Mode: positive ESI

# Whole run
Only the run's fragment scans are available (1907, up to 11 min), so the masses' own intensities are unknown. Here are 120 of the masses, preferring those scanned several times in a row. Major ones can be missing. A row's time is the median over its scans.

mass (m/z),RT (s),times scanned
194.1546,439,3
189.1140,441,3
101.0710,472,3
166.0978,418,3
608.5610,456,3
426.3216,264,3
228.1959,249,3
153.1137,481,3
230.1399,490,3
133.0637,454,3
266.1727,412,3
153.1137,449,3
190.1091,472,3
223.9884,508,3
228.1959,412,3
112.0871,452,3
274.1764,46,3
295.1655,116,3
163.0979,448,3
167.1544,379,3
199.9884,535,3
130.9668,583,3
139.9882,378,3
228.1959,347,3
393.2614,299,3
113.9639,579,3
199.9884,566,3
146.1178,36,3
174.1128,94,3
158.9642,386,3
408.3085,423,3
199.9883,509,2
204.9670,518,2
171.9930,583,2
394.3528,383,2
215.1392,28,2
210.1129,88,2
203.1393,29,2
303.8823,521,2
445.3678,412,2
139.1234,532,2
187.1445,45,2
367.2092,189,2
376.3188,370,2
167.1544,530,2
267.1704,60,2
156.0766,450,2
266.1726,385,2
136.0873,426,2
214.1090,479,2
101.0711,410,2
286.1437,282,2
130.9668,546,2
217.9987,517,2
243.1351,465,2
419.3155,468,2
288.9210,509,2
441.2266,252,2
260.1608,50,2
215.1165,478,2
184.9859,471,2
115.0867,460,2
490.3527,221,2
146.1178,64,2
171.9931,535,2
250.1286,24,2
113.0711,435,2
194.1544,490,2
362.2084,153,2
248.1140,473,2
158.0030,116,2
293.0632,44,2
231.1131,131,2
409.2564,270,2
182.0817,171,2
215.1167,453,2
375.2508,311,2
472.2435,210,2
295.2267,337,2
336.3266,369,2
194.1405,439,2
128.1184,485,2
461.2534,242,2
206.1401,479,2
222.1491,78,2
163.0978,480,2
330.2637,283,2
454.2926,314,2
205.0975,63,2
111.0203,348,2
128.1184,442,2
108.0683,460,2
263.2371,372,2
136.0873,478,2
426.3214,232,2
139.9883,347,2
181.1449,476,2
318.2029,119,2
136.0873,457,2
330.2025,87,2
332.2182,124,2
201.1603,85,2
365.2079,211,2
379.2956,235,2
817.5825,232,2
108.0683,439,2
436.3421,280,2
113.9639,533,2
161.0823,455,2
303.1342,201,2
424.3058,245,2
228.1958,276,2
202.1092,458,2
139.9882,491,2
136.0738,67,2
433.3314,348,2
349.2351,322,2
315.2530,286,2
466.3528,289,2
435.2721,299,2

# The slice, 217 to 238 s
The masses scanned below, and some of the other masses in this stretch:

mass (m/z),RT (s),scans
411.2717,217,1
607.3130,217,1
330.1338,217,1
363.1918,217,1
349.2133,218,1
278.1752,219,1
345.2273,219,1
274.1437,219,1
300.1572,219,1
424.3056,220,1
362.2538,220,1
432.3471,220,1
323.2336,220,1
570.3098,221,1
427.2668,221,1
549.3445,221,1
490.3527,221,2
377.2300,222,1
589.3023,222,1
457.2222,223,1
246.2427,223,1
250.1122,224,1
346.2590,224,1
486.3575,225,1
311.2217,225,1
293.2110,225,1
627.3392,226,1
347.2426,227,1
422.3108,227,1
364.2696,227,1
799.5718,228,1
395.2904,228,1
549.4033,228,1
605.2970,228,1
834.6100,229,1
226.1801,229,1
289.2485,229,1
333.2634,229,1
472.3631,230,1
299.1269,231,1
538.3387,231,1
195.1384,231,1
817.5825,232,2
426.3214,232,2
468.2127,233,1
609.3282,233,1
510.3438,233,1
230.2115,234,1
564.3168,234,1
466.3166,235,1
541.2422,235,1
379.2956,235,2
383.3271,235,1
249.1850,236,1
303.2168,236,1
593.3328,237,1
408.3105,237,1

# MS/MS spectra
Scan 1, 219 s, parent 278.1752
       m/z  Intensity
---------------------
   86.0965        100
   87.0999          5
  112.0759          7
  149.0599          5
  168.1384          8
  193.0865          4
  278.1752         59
The ion is C16H24NO3+. Confidence 1.00. Likely class: Piperidines.
Peaks:
- 86.0965: C5H12N+
- 112.0759: C6H10NO+
- 149.0599: C9H9O2+
- 168.1384: C10H18NO+
- 193.0865: C11H13O3+ (loss of C5H11N)
- 278.1752: C16H24NO3+ precursor

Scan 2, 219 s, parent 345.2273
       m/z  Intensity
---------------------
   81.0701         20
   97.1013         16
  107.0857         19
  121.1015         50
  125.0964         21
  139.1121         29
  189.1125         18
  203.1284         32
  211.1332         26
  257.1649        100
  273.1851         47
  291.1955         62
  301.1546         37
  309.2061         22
Likely formula C18H32O6 ([M+H]+, ion C18H33O6+). Confidence 0.95.
Peaks:
- 81.0701: C6H9+
- 97.1013: C7H13+
- 107.0857: C8H11+
- 121.1015: C9H13+
- 125.0964: C8H13O+
- 139.1121: C9H15O+
- 189.1125: C9H17O4+
- 203.1284: C10H19O4+
- 211.1332: C12H19O3+
- 273.1851: C18H25O2+
- 291.1955: C18H27O3+ (loss of 3 H2O)
- 309.2061: C18H29O4+ (loss of 2 H2O)
Possible structures for C18H32O6 [M+H]+ (probability):
- delta14-9-PhytoF, CCC(O)C=CC(O)C1CC(O)C(CCCCCCCC(=O)O)O1 (0.13)
- FA 18:2+4O, CCC(O)C1CC(O)C(C=CC(O)CCCCCCCC(=O)O)O1 (0.08)
- delta10-13-PhytoF, CCC1OC(C(O)C=CC(O)CCCCCCCC(=O)O)CC1O (0.06)
- delta14-10-PhytoF, CCC(O)C=CC1OC(C(O)CCCCCCCC(=O)O)CC1O (0.04)
- something else (0.69)

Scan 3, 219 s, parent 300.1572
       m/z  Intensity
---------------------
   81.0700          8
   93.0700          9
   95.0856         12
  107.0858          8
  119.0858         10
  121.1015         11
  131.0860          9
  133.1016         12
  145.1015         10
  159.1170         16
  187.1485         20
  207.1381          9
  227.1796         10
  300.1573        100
[M+Na]+ of C16H23NO3; best candidate, uncertain: O=C(CCCCc1ccc(O)c(O)c1)N1CCCCC1. This ion alone may not settle the call. Confidence 0.69.
Peaks:
- 81.0700: C6H9+
- 93.0700: C7H9+
- 95.0856: C7H11+
- 107.0858: C8H11+
- 119.0858: C9H11+
- 121.1015: C9H13+
- 131.0860: C10H11+
- 133.1016: C10H13+
- 145.1015: C11H13+
- 159.1170: C12H15+
- 187.1485: C14H19+
- 207.1381: C13H19O2+ (loss of C3H4NNaO)
- 300.1573: C16H23NNaO3+ precursor

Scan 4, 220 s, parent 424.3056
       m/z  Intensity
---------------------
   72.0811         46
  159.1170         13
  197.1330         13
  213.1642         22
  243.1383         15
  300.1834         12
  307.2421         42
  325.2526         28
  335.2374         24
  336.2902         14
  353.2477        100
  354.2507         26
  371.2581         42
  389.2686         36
The ion is C24H42NO5+. Confidence 1.00. Likely class: Steroids and steroid derivatives.
Peaks:
- 159.1170: C12H15+
- 197.1330: C15H17+
- 213.1642: C16H21+
- 307.2421: C23H31+
- 325.2526: C23H33O+
- 335.2374: C24H31O+
- 336.2902: C21H38NO2+ (loss of C3H4O3)
- 353.2477: C24H33O2+
- 371.2581: C24H35O3+ (loss of 2 H2O + NH3)
- 389.2686: C24H37O4+ (loss of H2O + NH3)

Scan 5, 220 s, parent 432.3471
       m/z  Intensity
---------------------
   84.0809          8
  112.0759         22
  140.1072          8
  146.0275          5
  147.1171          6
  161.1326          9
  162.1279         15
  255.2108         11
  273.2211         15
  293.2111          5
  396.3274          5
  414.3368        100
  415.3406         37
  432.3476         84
Likely formula C27H45NO3 ([M+H]+, ion C27H46NO3+). Confidence 0.91. Likely class: Steroids and steroid derivatives.
Peaks:
- 84.0809: C5H10N+
- 112.0759: C6H10NO+
- 140.1072: C8H14NO+
- 147.1171: C11H15+
- 161.1326: C12H17+
- 162.1279: C11H16N+
- 255.2108: C19H27+
- 273.2211: C19H29O+
- 293.2111: C18H29O3+
- 396.3274: C27H42NO+ (loss of 2 H2O)
- 414.3368: C27H44NO2+ (loss of H2O)
- 432.3476: C27H46NO3+ precursor
Possible structures for C27H45NO3 [M+H]+ (probability):
- CC1CNC2C(C)C3C(CC4C5CCC6CC(O)CCC6(C)C5CCC43C)OC2(O)C1 (0.35)
- CC1CNC2(CC1O)OC1CC3C4CCC5CC(O)CCC5(C)C4CCC3(C)C1C2C (0.06)
- Peimine, CC1CCC2N(C1)CC1C3CC4C(CC(O)C5CC(O)CCC54C)C3CCC1C2(C)O (0.03)
- something else (0.56)

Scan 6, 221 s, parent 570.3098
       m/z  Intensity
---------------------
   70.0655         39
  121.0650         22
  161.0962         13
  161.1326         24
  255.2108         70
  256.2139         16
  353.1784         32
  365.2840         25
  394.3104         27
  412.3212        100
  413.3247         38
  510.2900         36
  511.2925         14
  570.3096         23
Likely formula C29H47NO8S ([M+H]+, ion C29H48NO8S+). Confidence 0.93. Likely class: Steroids and steroid derivatives.
Peaks:
- 70.0655: C4H8N+
- 121.0650: C8H9O+
- 161.0962: C11H13O+
- 161.1326: C12H17+
- 255.2108: C19H27+
- 353.1784: C19H29O4S+
- 365.2840: C26H37O+
- 394.3104: C27H40NO+
- 412.3212: C27H42NO2+
- 510.2900: C27H44NO6S+ (loss of C2H4O2)
- 570.3096: C29H48NO8S+ precursor

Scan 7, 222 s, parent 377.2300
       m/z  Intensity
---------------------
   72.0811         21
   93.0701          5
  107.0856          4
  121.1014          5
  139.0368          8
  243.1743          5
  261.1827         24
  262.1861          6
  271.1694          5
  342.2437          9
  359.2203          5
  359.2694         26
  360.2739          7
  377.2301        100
Losses from the precursor: H2O to 359.2203. Small ions: 121.1014 C9H13+, 107.0856 C8H11+, 93.0701 C7H9+, 72.0811 C4H10N+.

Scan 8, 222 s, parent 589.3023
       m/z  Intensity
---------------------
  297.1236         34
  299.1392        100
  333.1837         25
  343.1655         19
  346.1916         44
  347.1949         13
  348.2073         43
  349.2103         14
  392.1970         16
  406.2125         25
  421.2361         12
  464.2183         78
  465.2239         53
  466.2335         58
Likely formula C33H40N4O6 ([M+H]+, ion C33H41N4O6+). Confidence 0.97. Likely class: Tetrapyrroles and derivatives.
Peaks:
- 297.1236: C17H17N2O3+
- 299.1392: C17H19N2O3+
- 333.1837: C21H23N3O+•
- 343.1655: C19H23N2O4+
- 346.1916: C22H24N3O+
- 348.2073: C22H26N3O+
- 392.1970: C23H26N3O3+
- 406.2125: C24H28N3O3+
- 421.2361: C25H31N3O3+•
- 464.2183: C26H30N3O5+
- 466.2335: C26H32N3O5+

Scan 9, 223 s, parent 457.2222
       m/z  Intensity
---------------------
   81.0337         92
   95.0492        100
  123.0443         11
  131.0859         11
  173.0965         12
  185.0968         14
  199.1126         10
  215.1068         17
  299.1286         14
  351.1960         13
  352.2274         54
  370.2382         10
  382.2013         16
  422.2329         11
Ion formula probably C26H33O7+. Confidence 0.82.
Peaks:
- 81.0337: C5H5O+
- 95.0492: C6H7O+
- 123.0443: C7H7O2+
- 131.0859: C10H11+
- 173.0965: C12H13O+
- 185.0968: C13H13O+
- 199.1126: C14H15O+
- 215.1068: C14H15O2+
- 299.1286: C18H19O4+
- 351.1960: C23H27O3+

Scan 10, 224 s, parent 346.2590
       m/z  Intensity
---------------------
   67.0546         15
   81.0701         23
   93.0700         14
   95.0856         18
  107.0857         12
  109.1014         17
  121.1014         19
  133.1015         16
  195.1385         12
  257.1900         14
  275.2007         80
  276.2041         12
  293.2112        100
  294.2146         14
A weak lead: FA 18:2;O3, C18H32O5, [M+NH4]+. Confidence 0.69.
Peaks:
- 67.0546: C5H7+
- 81.0701: C6H9+
- 93.0700: C7H9+
- 95.0856: C7H11+
- 107.0857: C8H11+
- 109.1014: C8H13+
- 121.1014: C9H13+
- 133.1015: C10H13+
- 257.1900: C18H25O+
- 275.2007: C18H27O2+
- 293.2112: C18H29O3+ (loss of 2 H2O + NH3)

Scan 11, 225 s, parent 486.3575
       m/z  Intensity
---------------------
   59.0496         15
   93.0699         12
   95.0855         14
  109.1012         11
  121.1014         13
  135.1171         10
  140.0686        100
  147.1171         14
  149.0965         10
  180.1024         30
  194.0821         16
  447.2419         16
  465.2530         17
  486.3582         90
The ion is C30H48NO4+. A better scan would help confirm this. Confidence 0.95.
Peaks:
- 59.0496: C3H7O+
- 93.0699: C7H9+
- 95.0855: C7H11+
- 109.1012: C8H13+
- 121.1014: C9H13+
- 135.1171: C10H15+
- 147.1171: C11H15+
- 149.0965: C10H13O+
- 180.1024: C10H14NO2+
- 194.0821: C10H12NO3+
- 486.3582: C30H48NO4+ precursor

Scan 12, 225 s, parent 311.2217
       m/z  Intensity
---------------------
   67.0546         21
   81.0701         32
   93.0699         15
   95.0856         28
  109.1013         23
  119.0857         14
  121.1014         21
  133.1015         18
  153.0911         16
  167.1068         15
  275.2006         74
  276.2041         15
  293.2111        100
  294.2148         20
Elutes with scan 10, and together they fit one molecule, C18H32O5, as [M+NH4]+ there and [M+H-H2O]+ here. That would make the ion C18H31O4+.
Peaks:
- 67.0546: C5H7+
- 81.0701: C6H9+
- 93.0699: C7H9+
- 95.0856: C7H11+
- 109.1013: C8H13+
- 119.0857: C9H11+
- 121.1014: C9H13+
- 133.1015: C10H13+
- 153.0911: C9H13O2+
- 167.1068: C10H15O2+
- 275.2006: C18H27O2+ (loss of 2 H2O)
- 293.2111: C18H29O3+ (loss of H2O)

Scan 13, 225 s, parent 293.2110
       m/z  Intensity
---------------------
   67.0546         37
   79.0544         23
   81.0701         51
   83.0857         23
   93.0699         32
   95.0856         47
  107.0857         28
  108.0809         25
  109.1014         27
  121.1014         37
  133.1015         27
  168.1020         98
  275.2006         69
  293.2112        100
Appears at about the same time as scan 10, and together they fit one molecule, C18H32O5, as [M+NH4]+ there and [M+H-2H2O]+ here. So this ion is probably C18H29O3+.
Peaks:
- 67.0546: C5H7+
- 79.0544: C6H7+
- 81.0701: C6H9+
- 83.0857: C6H11+
- 93.0699: C7H9+
- 95.0856: C7H11+
- 107.0857: C8H11+
- 109.1014: C8H13+
- 121.1014: C9H13+
- 133.1015: C10H13+
- 275.2006: C18H27O2+ (loss of H2O)
- 293.2112: C18H29O3+ precursor

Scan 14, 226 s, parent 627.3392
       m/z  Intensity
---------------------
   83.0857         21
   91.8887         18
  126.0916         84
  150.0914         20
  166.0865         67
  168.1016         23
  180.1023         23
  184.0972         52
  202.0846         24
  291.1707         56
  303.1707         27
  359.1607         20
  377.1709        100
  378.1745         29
Likely formula C33H46N4O8 ([M+H]+, ion C33H47N4O8+). Confidence 0.77. Likely class: Tetrapyrroles and derivatives.
Peaks:
- 83.0857: C6H11+
- 126.0916: C7H12NO+
- 150.0914: C9H12NO+
- 166.0865: C9H12NO2+
- 168.1016: C9H14NO2+
- 180.1023: C10H14NO2+
- 184.0972: C9H14NO3+
- 291.1707: C16H23N2O3+
- 303.1707: C17H23N2O3+
- 359.1607: C19H23N2O5+
- 377.1709: C19H25N2O6+

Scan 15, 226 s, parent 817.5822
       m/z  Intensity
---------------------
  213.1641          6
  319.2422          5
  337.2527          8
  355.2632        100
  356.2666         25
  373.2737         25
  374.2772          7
The ion is C48H81O10+. Confidence 1.00. Likely class: Steroids and steroid derivatives.
Peaks:
- 213.1641: C16H21+
- 319.2422: C24H31+
- 337.2527: C24H33O+
- 355.2632: C24H35O2+
- 373.2737: C24H37O3+

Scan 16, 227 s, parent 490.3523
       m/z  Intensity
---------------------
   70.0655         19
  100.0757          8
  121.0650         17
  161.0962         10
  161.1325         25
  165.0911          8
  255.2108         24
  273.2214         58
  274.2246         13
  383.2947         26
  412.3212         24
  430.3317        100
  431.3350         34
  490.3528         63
Likely formula C29H47NO5 ([M+H]+, ion C29H48NO5+). Confidence 0.93. Likely class: Steroids and steroid derivatives.
Peaks:
- 70.0655: C4H8N+
- 100.0757: C5H10NO+
- 121.0650: C8H9O+
- 161.0962: C11H13O+
- 161.1325: C12H17+
- 165.0911: C10H13O2+
- 255.2108: C19H27+
- 273.2214: C19H29O+
- 383.2947: C26H39O2+
- 412.3212: C27H42NO2+ (loss of C2H6O3)
- 430.3317: C27H44NO3+ (loss of C2H4O2)
- 490.3528: C29H48NO5+ precursor
Possible structures for C29H47NO5 [M+H]+ (probability):
- CC(=O)OC1CC(CO)CNC12OC1CC3C4CCC5CC(O)CCC5(C)C4CCC3(C)C1C2C (in silico) (0.15)
- CC(=O)OC1CCC2(C)C(CCC3C2CCC2(C)C3CC3OC4(NCC(CO)CC4O)C(C)C32)C1 (in silico) (0.03)
- something else (0.82)

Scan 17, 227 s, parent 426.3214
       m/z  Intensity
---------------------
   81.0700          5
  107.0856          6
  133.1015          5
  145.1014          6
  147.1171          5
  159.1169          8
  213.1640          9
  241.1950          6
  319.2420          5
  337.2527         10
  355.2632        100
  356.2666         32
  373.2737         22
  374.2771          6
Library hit: cholic acid; C24H40O5; [M+NH4]+; CC(CCC(=O)O)C1CCC2C3C(O)CC4CC(O)CCC4(C)C3CC(O)C12C. (Lipids and lipid-like molecules / Steroids and steroid derivatives).
Peaks:
- 81.0700: C6H9+
- 107.0856: C8H11+
- 133.1015: C10H13+
- 145.1014: C11H13+
- 147.1171: C11H15+
- 159.1169: C12H15+
- 213.1640: C16H21+
- 337.2527: C24H33O+
- 355.2632: C24H35O2+
- 373.2737: C24H37O3+ (loss of 2 H2O + NH3)

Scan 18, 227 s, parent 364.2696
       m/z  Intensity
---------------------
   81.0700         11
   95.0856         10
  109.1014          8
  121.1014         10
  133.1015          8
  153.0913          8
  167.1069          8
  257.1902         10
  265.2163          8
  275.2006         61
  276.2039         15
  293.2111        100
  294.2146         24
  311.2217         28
Likely formula C18H34O6 ([M+NH4]+, ion C18H38NO6+). Confidence 0.96.
Peaks:
- 81.0700: C6H9+
- 95.0856: C7H11+
- 109.1014: C8H13+
- 121.1014: C9H13+
- 133.1015: C10H13+
- 153.0913: C9H13O2+
- 167.1069: C10H15O2+
- 265.2163: C17H29O2+
- 275.2006: C18H27O2+
- 293.2111: C18H29O3+
- 311.2217: C18H31O4+ (loss of 2 H2O + NH3)
Possible structures for C18H34O6 [M+NH4]+ (probability):
- Phloionic acid, O=C(O)CCCCCCCC(O)C(O)CCCCCCCC(=O)O (0.46)
- something else (0.54)

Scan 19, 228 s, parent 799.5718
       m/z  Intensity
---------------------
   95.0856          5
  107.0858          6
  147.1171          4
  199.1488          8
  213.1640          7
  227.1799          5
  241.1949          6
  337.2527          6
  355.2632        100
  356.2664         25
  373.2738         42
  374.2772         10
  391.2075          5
The ion is C48H79O9+. This ion alone may not settle the call. Confidence 0.93.
Peaks:
- 95.0856: C7H11+
- 107.0858: C8H11+
- 147.1171: C11H15+
- 199.1488: C15H19+
- 213.1640: C16H21+
- 227.1799: C17H23+
- 241.1949: C18H25+
- 337.2527: C24H33O+
- 355.2632: C24H35O2+
- 373.2738: C24H37O3+
- 391.2075: C29H27O+

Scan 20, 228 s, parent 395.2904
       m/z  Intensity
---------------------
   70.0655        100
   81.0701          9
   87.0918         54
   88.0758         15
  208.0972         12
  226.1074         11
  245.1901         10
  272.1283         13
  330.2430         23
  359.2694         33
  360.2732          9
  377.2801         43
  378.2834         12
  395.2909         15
Likely formula C22H38N2O4 ([M+H]+, ion C22H39N2O4+). Confidence 0.83.
Peaks:
- 70.0655: C4H8N+
- 81.0701: C6H9+
- 87.0918: C4H11N2+
- 88.0758: C4H10NO+
- 208.0972: C11H14NO3+
- 226.1074: C11H16NO4+
- 245.1901: C17H25O+
- 330.2430: C21H32NO2+
- 359.2694: C22H35N2O2+ (loss of 2 H2O)
- 377.2801: C22H37N2O3+ (loss of H2O)
- 395.2909: C22H39N2O4+ precursor

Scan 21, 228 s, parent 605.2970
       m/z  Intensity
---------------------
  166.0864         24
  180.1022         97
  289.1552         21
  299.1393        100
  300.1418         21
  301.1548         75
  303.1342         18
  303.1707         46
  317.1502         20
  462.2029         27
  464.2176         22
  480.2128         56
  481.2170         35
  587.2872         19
Likely formula C33H40N4O7 ([M+H]+, ion C33H41N4O7+). Confidence 0.94. Likely class: Tetrapyrroles and derivatives.
Peaks:
- 166.0864: C9H12NO2+
- 180.1022: C10H14NO2+
- 289.1552: C16H21N2O3+
- 299.1393: C17H19N2O3+
- 301.1548: C17H21N2O3+
- 303.1342: C16H19N2O4+
- 303.1707: C17H23N2O3+
- 317.1502: C17H21N2O4+
- 462.2029: C26H28N3O5+
- 464.2176: C26H30N3O5+
- 480.2128: C26H30N3O6+
- 587.2872: C33H39N4O6+ (loss of H2O)

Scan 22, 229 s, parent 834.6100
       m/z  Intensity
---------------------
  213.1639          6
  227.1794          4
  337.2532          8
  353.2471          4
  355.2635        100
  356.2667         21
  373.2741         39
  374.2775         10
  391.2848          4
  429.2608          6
Elutes with scan 17, and together they fit one molecule, C24H40O5, as [M+NH4]+ there and [2M+NH4]+ here. So this ion is probably C48H84NO10+.
Peaks:
- 213.1639: C16H21+
- 227.1794: C17H23+
- 337.2532: C24H33O+
- 353.2471: C24H33O2+
- 355.2635: C24H35O2+
- 373.2741: C24H37O3+
- 391.2848: C24H39O4+

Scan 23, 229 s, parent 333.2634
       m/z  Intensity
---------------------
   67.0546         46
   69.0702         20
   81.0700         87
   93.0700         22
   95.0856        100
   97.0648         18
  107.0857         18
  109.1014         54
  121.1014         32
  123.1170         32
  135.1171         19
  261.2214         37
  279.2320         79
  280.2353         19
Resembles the [M+H]+ spectrum of 13,14-dihydro Prostaglandin F1-alpha (CCCCCC(O)CCC1C(O)CC(O)C1CCCCCCC(=O)O, m/z 359.2792); the precursor differs by -C2H2. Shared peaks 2, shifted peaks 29. So [M+H]+ of C18H36O5. Suggests C2H2 fewer. The link is tentative.
Peaks:
- 67.0546: C5H7+
- 69.0702: C5H9+
- 81.0700: C6H9+
- 93.0700: C7H9+
- 95.0856: C7H11+
- 107.0857: C8H11+
- 109.1014: C8H13+
- 121.1014: C9H13+
- 123.1170: C9H15+
- 135.1171: C10H15+
- 261.2214: C18H29O+
- 279.2320: C18H31O2+ (loss of 3 H2O)

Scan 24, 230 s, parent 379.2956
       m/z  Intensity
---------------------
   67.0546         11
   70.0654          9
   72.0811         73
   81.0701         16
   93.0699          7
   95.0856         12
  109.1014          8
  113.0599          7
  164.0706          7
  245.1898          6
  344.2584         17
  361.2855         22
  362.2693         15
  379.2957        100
Likely formula C22H38N2O3 ([M+H]+, ion C22H39N2O3+). Confidence 0.82.
Peaks:
- 67.0546: C5H7+
- 70.0654: C4H8N+
- 72.0811: C4H10N+
- 81.0701: C6H9+
- 93.0699: C7H9+
- 95.0856: C7H11+
- 109.1014: C8H13+
- 113.0599: C6H9O2+
- 164.0706: C9H10NO2+
- 245.1898: C17H25O+
- 344.2584: C22H34NO2+ (loss of H2O + NH3)
- 361.2855: C22H37N2O2+ (loss of H2O)
- 362.2693: C22H36NO3+ (loss of NH3)
- 379.2957: C22H39N2O3+ precursor

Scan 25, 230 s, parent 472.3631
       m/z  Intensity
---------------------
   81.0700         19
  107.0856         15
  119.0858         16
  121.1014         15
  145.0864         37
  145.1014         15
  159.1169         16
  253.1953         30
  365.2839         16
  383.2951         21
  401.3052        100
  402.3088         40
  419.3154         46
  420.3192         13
Likely formula C26H46O6 ([M+NH4]+, ion C26H50NO6+). Confidence 0.86. Likely class: Steroids and steroid derivatives.
Peaks:
- 81.0700: C6H9+
- 107.0856: C8H11+
- 119.0858: C9H11+
- 121.1014: C9H13+
- 145.0864: C7H13O3+
- 145.1014: C11H13+
- 159.1169: C12H15+
- 253.1953: C19H25+
- 383.2951: C26H39O2+
- 401.3052: C26H41O3+
- 419.3154: C26H43O4+ (loss of 2 H2O + NH3)
Possible structures for C26H46O6 [M+NH4]+ (probability):
- 27-Norcholestanehexol, CC(CCC(O)C(O)CO)C1CCC2C3C(O)CC4CC(O)CCC4(C)C3CC(O)C12C (0.44)
- something else (0.56)

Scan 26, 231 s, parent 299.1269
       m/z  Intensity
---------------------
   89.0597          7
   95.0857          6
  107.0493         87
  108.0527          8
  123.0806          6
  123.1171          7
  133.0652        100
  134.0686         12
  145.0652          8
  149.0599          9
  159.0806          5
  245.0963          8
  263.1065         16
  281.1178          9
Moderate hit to Enterolactone, O=C1OCC(Cc2cccc(O)c2)C1Cc1cccc(O)c1; C18H18O4 as [M+H]+. The formula is firmer than the structure.
Peaks:
- 107.0493: C7H7O+
- 133.0652: C9H9O+
- 145.0652: C10H9O+
- 149.0599: C9H9O2+
- 159.0806: C11H11O+
- 245.0963: C18H13O+ (loss of 3 H2O)
- 263.1065: C18H15O2+ (loss of 2 H2O)
- 281.1178: C18H17O3+ (loss of H2O)

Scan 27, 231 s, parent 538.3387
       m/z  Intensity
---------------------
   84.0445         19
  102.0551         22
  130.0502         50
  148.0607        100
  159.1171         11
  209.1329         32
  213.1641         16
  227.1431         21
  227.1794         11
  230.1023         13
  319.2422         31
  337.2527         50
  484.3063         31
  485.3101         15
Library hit: Glu-CA; C29H47NO8; [M+H]+; CC(CCC(=O)NC(CCC(=O)O)C(=O)O)C1CCC2C3C(O)CC4CC(O)CCC4(C)C3CC(O)C12C. The spectrum does not separate it from Glu-aMCA (CC(CCC(=O)NC(CCC(=O)O)C(=O)O)C1CCC2C3C(O)C(O)C4CC(O)CCC4(C)C3CCC12C).
Peaks:
- 84.0445: C4H6NO+
- 102.0551: C4H8NO2+
- 130.0502: C5H8NO3+
- 148.0607: C5H10NO4+
- 159.1171: C12H15+
- 209.1329: C16H17+
- 213.1641: C16H21+
- 227.1431: C16H19O+
- 227.1794: C17H23+
- 230.1023: C10H16NO5+
- 484.3063: C29H42NO5+ (loss of 3 H2O)

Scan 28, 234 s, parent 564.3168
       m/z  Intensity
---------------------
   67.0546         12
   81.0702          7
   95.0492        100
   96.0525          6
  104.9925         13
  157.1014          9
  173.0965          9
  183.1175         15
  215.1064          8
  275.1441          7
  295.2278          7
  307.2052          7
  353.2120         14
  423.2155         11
Small ions: 157.1014 C12H13+, 95.0492 C6H7O+, 81.0702 C6H9+, 67.0546 C5H7+.

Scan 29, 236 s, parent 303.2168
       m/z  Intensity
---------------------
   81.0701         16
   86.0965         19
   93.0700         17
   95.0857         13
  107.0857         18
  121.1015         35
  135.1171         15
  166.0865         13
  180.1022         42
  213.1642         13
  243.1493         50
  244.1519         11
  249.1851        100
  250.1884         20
Losses from the precursor: 3 H2O to 249.1851. Small ions: 95.0857 C7H11+, 93.0700 C7H9+, 86.0965 C5H12N+, 81.0701 C6H9+.

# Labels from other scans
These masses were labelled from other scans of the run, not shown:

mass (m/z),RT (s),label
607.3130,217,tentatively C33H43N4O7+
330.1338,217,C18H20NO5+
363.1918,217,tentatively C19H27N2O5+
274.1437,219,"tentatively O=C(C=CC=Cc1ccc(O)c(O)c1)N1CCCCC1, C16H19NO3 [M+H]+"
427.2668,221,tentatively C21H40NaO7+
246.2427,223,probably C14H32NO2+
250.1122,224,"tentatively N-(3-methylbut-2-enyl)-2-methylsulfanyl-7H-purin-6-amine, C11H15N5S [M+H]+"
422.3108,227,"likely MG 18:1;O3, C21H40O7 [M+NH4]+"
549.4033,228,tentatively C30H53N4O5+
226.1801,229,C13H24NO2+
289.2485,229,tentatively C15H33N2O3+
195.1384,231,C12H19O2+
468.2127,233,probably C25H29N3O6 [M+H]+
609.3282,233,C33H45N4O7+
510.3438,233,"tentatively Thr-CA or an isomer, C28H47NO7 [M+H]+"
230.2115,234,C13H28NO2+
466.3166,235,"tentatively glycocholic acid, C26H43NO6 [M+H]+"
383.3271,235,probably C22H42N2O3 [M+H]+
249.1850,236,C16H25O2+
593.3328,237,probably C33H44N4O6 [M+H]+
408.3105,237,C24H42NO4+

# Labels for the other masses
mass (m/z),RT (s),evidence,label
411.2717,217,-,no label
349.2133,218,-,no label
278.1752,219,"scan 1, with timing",probably [M+H]+ of the molecule that gives 300.1572 (tentatively O=C(CCCCc1ccc(O)c(O)c1)N1CCCCC1)
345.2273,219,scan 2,probably C18H32O6 [M+H]+
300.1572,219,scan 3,"tentatively O=C(CCCCc1ccc(O)c(O)c1)N1CCCCC1, C16H23NO3 [M+Na]+"
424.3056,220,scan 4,C24H42NO5+
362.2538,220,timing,probably [M+NH4]+ of the molecule that gives 345.2273 (C18H32O6)
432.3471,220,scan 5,probably C27H45NO3 [M+H]+
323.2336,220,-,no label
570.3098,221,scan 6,probably C29H47NO8S [M+H]+
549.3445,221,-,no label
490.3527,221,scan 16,probably C29H47NO5 [M+H]+
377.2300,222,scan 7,no label
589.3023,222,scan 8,probably C33H40N4O6 [M+H]+
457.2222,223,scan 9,tentatively C26H33O7+
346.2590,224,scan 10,"tentatively FA 18:2;O3, C18H32O5 [M+NH4]+"
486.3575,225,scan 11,probably C30H48NO4+
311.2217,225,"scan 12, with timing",probably [M+H-H2O]+ of the molecule that gives 346.2590 (tentatively FA 18:2;O3)
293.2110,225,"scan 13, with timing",probably [M+H-2H2O]+ of the molecule that gives 346.2590 (tentatively FA 18:2;O3)
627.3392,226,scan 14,probably C33H46N4O8 [M+H]+
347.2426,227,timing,probably [M+H]+ of the molecule that gives 364.2696 (C18H34O6)
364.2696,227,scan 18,probably C18H34O6 [M+NH4]+
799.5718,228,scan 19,probably C48H79O9+
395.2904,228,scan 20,probably C22H38N2O4 [M+H]+
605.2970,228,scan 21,probably C33H40N4O7 [M+H]+
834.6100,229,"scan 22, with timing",probably [2M+NH4]+ of the molecule that gives 426.3214 (putatively cholic acid)
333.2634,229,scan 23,probably C18H36O5 [M+H]+
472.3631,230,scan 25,probably C26H46O6 [M+NH4]+
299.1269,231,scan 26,"tentatively Enterolactone or an isomer, C18H18O4 [M+H]+"
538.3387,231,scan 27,"putatively Glu-CA or an isomer, C29H47NO8 [M+H]+"
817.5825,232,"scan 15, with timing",probably [2M+H]+ of the molecule that gives 426.3214 (putatively cholic acid)
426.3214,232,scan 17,"putatively cholic acid, C24H40O5 [M+NH4]+"
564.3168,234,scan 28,no label
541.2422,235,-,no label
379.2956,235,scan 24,probably C22H38N2O3 [M+H]+
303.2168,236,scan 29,no label

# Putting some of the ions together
- At 219 s, 2 masses probably come from one molecule, C18H32O6: 345.2273 [M+H]+ and 362.2538 [M+NH4]+.
- At 219 s, 2 masses probably come from one molecule, tentatively O=C(CCCCc1ccc(O)c(O)c1)N1CCCCC1 (C16H23NO3): 300.1572 [M+Na]+ and 278.1752 [M+H]+.
- At 224 s, 3 masses probably come from one molecule, tentatively FA 18:2;O3 (C18H32O5): 346.2590 [M+NH4]+, 311.2217 [M+H-H2O]+ and 293.2110 [M+H-2H2O]+.
- At 227 s, 2 masses probably come from one molecule, C18H34O6: 364.2696 [M+NH4]+ and 347.2426 [M+H]+.
- At 232 s, 3 masses probably come from one molecule, putatively cholic acid (C24H40O5): 426.3214 [M+NH4]+, 817.5825 [2M+H]+ and 834.6100 [2M+NH4]+.